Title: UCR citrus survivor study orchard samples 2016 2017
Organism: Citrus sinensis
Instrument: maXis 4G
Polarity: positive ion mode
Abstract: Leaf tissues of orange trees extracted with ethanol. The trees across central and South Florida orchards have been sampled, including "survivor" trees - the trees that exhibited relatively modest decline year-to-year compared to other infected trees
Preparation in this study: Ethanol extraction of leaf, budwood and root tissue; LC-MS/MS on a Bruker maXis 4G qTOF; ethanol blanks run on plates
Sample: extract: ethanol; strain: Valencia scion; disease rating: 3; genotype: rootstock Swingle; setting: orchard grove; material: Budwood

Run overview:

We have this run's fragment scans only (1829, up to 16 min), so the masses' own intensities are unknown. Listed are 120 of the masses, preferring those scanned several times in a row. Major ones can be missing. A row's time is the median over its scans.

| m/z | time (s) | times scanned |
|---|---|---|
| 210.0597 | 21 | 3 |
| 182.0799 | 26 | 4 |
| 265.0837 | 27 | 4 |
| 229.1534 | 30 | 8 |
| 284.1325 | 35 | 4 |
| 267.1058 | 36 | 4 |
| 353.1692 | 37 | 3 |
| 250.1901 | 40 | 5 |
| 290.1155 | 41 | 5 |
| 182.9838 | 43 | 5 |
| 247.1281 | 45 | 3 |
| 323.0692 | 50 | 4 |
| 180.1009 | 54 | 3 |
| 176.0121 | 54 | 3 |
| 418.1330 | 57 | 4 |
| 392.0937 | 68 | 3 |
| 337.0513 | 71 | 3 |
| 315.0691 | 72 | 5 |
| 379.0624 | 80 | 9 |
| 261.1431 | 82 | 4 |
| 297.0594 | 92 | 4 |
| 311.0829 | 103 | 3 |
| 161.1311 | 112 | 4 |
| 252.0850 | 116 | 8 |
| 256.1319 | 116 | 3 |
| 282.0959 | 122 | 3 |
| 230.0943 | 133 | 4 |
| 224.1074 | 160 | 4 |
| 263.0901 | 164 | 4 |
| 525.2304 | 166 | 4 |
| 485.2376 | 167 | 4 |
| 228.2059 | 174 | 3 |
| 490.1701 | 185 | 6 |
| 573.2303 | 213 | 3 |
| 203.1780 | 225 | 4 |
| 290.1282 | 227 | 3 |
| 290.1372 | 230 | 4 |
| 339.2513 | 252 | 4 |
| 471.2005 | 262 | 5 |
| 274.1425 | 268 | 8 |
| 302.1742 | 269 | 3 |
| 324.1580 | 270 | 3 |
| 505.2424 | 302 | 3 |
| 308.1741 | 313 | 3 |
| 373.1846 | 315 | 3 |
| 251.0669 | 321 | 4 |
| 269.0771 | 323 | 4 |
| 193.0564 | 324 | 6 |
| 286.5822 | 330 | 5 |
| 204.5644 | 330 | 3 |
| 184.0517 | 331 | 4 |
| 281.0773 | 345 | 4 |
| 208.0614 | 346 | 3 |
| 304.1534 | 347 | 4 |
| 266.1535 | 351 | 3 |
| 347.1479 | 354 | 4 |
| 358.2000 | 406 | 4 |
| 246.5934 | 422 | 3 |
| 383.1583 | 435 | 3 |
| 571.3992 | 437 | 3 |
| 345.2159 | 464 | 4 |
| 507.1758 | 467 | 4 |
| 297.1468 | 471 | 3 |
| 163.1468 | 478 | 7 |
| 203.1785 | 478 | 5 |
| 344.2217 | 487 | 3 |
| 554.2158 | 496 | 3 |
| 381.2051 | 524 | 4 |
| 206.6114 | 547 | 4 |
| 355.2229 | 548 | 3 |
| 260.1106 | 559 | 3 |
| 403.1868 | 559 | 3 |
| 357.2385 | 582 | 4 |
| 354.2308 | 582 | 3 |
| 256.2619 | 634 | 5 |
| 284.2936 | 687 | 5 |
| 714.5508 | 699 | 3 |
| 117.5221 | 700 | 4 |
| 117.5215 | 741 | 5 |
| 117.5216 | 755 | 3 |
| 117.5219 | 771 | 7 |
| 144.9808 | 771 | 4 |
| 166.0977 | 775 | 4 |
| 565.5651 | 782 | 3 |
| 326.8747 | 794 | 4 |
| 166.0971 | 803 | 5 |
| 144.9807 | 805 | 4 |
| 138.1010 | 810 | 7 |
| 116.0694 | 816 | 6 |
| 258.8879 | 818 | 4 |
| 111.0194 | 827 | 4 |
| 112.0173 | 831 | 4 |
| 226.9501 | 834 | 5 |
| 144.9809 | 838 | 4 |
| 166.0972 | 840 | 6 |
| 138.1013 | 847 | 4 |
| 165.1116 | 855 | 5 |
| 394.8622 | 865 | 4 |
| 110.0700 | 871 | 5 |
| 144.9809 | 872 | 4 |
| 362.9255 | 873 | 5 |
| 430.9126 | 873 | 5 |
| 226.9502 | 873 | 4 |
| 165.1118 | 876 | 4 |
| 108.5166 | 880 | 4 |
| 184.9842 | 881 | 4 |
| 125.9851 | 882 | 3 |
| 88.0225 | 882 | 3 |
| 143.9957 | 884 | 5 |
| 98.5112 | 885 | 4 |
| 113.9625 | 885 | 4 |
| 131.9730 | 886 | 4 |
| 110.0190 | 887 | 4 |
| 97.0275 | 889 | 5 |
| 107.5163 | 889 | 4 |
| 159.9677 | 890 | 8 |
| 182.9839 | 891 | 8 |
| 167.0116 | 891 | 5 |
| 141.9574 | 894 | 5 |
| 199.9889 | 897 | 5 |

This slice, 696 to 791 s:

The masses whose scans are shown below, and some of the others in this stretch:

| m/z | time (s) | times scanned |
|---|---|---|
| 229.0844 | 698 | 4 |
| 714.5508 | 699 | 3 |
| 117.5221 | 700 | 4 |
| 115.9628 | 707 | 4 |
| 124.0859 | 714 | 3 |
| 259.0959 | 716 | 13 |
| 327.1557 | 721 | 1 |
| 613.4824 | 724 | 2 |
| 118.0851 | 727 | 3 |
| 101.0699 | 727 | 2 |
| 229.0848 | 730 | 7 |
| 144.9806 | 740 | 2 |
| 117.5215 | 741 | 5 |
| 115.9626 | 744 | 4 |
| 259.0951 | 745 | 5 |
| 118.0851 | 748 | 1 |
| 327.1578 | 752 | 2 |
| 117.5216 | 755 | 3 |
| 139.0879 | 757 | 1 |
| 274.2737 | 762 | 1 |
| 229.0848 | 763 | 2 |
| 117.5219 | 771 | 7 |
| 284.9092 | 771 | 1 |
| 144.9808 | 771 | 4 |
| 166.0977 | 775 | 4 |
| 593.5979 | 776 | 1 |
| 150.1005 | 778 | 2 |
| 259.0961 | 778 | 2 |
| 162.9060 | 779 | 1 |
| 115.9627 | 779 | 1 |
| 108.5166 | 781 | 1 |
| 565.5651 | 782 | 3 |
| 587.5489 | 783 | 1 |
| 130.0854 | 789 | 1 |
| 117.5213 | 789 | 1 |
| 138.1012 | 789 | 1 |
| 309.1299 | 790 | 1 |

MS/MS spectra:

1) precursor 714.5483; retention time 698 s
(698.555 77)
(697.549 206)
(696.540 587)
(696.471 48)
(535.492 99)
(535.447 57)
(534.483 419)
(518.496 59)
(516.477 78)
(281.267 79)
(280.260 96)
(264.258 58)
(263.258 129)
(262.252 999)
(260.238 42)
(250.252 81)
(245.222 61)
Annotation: A weak lead: HexCer 34:2;O3, C40H75NO9, [M+H]+.
Assigned peaks:
- 250.252: C17H32N+
- 262.252: C18H32N+
- 280.260: C18H34NO+
- 516.477: C34H62NO2+
- 534.483: C34H64NO3+
- 535.447: C37H59O2+
- 696.540: C40H74NO8+ loss of H2O

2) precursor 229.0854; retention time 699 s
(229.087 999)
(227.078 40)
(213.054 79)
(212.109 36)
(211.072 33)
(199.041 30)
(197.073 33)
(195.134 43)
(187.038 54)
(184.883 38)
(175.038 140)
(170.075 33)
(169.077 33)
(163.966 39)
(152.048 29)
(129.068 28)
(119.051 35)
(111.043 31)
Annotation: Losses from the precursor: C3H6 to 187.038. Tentative formulas, best first: C14H13O3+ 0.58. Under C14H13O3+: assigned ions: 213.054 C13H9O3+, 187.038 C11H7O3+, 175.038 C10H7O3+, 129.068 C10H9+, 111.043 C6H7O2+. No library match.

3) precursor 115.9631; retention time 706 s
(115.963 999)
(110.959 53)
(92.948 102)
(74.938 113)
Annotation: Reads as inorganic or metal-containing ion.

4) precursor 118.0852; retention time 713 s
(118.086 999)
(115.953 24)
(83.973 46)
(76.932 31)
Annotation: Ion formula C5H12NO2+; adduct and structure open. This scan alone may not settle the call.

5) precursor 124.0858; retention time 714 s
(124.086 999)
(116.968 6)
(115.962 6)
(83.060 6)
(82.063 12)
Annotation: Ion formula C6H10N3+; adduct and structure open. This scan alone may not settle the call.

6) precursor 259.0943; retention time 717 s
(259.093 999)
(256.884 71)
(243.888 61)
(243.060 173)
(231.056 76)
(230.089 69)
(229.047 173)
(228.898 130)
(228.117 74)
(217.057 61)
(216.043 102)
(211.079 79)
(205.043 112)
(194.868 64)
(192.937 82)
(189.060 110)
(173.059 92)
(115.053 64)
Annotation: Ion formula probably C13H16NaO4+.

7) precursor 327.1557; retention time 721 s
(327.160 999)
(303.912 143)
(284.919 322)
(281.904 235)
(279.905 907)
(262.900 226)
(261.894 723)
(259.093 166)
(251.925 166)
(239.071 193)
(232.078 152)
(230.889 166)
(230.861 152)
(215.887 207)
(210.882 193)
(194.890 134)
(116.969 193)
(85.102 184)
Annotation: Ion formula probably C20H23O4+. This scan alone may not settle the call. Some main peaks are unassigned, so the spectrum may be mixed.

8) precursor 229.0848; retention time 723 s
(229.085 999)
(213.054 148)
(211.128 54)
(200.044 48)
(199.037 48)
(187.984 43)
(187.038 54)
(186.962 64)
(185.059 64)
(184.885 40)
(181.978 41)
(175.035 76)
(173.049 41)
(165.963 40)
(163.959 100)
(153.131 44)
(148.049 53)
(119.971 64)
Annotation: Ion formula C14H13O3+; adduct and structure open. This scan alone may not settle the call.

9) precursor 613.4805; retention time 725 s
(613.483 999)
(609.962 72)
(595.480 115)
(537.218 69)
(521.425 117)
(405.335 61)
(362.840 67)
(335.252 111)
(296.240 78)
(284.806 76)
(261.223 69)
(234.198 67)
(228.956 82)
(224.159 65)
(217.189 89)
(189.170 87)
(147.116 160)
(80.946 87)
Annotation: Ion formula C39H65O5+; adduct and structure open. This scan alone may not settle the call.

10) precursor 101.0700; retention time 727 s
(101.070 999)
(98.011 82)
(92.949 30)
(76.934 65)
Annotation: Ion formula probably C4H9N2O+. This scan alone may not settle the call.

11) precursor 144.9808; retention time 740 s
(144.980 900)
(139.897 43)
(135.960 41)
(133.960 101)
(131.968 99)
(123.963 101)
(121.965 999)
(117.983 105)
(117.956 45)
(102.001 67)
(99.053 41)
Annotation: Reads as inorganic or metal-containing ion.

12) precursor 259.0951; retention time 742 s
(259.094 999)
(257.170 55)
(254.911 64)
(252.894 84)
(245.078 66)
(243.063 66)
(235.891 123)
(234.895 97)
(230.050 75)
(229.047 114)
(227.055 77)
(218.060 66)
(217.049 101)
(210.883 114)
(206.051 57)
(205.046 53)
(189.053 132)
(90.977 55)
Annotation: Ion formula probably C15H15O4+.

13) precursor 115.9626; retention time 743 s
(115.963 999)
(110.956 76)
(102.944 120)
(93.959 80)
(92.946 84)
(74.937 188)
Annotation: Reads as inorganic or metal-containing ion. This scan alone may not settle the call.

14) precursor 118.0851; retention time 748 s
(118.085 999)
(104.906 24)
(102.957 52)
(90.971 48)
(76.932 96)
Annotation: Ion formula C5H12NO2+; adduct and structure open. This scan alone may not settle the call.

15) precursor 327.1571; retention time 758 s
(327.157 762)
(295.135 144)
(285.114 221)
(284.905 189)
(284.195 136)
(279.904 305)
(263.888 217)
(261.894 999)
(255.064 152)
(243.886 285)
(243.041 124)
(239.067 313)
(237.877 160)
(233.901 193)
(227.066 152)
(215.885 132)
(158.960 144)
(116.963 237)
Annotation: Ion formula probably C20H23O4+. This scan alone may not settle the call. Some main peaks are unassigned, so the spectrum may be mixed.

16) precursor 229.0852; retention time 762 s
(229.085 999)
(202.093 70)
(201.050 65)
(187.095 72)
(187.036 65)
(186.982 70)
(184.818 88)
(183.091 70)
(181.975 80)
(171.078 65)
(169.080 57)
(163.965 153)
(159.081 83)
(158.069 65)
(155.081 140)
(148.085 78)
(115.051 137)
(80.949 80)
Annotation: Ion formula probably C14H13O3+. This scan alone may not settle the call.

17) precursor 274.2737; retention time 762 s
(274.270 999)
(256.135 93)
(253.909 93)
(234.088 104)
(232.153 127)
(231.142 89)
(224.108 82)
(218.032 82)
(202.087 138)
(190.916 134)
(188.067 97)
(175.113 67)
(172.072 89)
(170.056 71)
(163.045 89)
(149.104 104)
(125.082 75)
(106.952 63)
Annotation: Ion formula probably C16H36NO2+. This scan alone may not settle the call.

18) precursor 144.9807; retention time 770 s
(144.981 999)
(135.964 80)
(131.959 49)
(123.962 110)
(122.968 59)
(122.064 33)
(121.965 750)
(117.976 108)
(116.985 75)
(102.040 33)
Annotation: Reads as inorganic or metal-containing ion.

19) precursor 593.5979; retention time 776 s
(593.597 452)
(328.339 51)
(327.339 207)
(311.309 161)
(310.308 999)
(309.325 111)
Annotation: Ion formula probably C38H77N2O2+. The call may need more than this one scan.
Chance of each structure for C38H76N2O2 [M+H]+:
- CCCCCCCCCCCCCCCCCC(=O)NCCNC(=O)CCCCCCCCCCCCCCCCC (0.41)
- something else (0.59)
Assigned peaks:
- 309.325: C20H41N2+
- 310.308: C20H40NO+
- 593.597: precursor

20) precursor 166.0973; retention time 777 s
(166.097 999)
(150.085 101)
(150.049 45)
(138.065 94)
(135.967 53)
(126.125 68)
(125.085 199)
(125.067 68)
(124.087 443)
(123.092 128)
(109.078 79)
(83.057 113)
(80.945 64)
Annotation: Ion formula C8H12N3O+; adduct and structure open. This scan alone may not settle the call.

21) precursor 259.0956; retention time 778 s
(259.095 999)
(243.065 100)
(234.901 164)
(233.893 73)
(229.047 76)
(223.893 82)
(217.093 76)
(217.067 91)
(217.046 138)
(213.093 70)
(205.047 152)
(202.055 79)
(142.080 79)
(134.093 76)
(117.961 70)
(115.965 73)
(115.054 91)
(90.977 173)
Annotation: Ion formula probably C15H15O4+.

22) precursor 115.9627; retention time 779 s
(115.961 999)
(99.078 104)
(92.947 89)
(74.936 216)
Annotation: Reads as inorganic or metal-containing ion.

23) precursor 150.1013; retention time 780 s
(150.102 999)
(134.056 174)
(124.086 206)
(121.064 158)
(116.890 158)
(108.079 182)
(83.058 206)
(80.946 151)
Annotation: Ion formula probably C8H12N3+. This scan alone may not settle the call.

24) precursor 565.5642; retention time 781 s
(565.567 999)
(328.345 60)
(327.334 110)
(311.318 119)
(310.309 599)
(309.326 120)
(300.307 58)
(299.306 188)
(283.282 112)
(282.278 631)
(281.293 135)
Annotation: [M+H]+ of C36H72N2O2; probably N-[2-(hexadecanoylamino)ethyl]octadecanamide, CCCCCCCCCCCCCCCCCC(=O)NCCNC(=O)CCCCCCCCCCCCCCC or a near isomer.
Assigned peaks:
- 281.293: C18H37N2+
- 282.278: C18H36NO+
- 299.306: C18H39N2O+
- 309.326: C20H41N2+
- 310.309: C20H40NO+
- 327.334: C20H43N2O+
- 565.567: precursor

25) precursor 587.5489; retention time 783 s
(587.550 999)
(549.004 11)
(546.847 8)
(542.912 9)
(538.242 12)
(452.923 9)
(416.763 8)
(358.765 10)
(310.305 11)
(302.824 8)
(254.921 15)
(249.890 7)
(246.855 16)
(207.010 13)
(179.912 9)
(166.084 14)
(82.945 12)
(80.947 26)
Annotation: Appears at about the same time as scan 24, and the two masses fit one molecule, C36H72N2O2, as [M+H]+ there and [M+Na]+ here. That would make the ion C36H72N2NaO2+.

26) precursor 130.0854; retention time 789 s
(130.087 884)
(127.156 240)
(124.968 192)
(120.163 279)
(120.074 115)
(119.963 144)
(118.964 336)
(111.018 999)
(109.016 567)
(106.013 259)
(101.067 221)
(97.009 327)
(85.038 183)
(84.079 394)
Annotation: Losses from the precursor: CH2O2 to 84.079. No formula scored well. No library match.

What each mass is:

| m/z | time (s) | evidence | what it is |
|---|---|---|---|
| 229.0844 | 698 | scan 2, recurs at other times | unknown (perhaps background, or a peak's tail) |
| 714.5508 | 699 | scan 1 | tentatively HexCer 34:2;O3, C40H75NO9 [M+H]+ |
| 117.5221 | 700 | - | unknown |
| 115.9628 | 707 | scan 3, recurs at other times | probably an inorganic or metal-containing ion (perhaps background, or a peak's tail) |
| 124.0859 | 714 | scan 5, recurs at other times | probably C6H10N3+ (perhaps background, or a peak's tail) |
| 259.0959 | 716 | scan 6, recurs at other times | tentatively C13H16NaO4+ (perhaps background, or a peak's tail) |
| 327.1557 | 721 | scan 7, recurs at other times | tentatively C20H23O4+ (the spectrum may be mixed) (perhaps background, or a peak's tail) |
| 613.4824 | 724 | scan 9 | probably C39H65O5+ |
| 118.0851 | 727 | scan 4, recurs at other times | probably C5H12NO2+ (perhaps background, or a peak's tail) |
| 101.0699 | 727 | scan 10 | tentatively C4H9N2O+ |
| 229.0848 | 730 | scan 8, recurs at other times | probably C14H13O3+ (perhaps background, or a peak's tail) |
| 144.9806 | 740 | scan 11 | probably an inorganic or metal-containing ion |
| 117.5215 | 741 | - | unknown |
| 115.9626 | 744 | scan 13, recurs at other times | probably an inorganic or metal-containing ion (perhaps background, or a peak's tail) |
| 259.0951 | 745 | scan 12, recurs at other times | tentatively C15H15O4+ (perhaps background, or a peak's tail) |
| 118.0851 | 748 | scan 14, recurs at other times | probably C5H12NO2+ (perhaps background, or a peak's tail) |
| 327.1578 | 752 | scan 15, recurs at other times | tentatively C20H23O4+ (the spectrum may be mixed) (perhaps background, or a peak's tail) |
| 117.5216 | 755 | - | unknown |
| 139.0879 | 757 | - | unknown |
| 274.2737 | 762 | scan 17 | tentatively C16H36NO2+ |
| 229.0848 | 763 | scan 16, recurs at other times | tentatively C14H13O3+ (perhaps background, or a peak's tail) |
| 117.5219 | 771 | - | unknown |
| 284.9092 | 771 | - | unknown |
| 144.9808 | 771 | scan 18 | probably an inorganic or metal-containing ion |
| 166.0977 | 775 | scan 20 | probably C8H12N3O+ |
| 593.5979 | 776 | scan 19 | tentatively C38H77N2O2+ |
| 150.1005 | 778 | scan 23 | tentatively C8H12N3+ |
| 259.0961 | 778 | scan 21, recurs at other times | tentatively C15H15O4+ (perhaps background, or a peak's tail) |
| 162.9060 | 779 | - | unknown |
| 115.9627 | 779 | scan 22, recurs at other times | probably an inorganic or metal-containing ion (perhaps background, or a peak's tail) |
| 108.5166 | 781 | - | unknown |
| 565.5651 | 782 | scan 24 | likely N-[2-(hexadecanoylamino)ethyl]octadecanamide or an isomer, C36H72N2O2 [M+H]+, usually a lab contaminant |
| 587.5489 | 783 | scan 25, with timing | probably [M+Na]+ of the molecule that gives 565.5651 (likely N-[2-(hexadecanoylamino)ethyl]octadecanamide or an isomer), usually a lab contaminant |
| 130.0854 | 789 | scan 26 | unknown |
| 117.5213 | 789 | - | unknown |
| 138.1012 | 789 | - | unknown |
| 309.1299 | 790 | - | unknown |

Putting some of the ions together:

- At 782 s, 2 masses probably come from one molecule, likely N-[2-(hexadecanoylamino)ethyl]octadecanamide or an isomer (C36H72N2O2), usually a lab contaminant: 565.5651 [M+H]+ and 587.5489 [M+Na]+.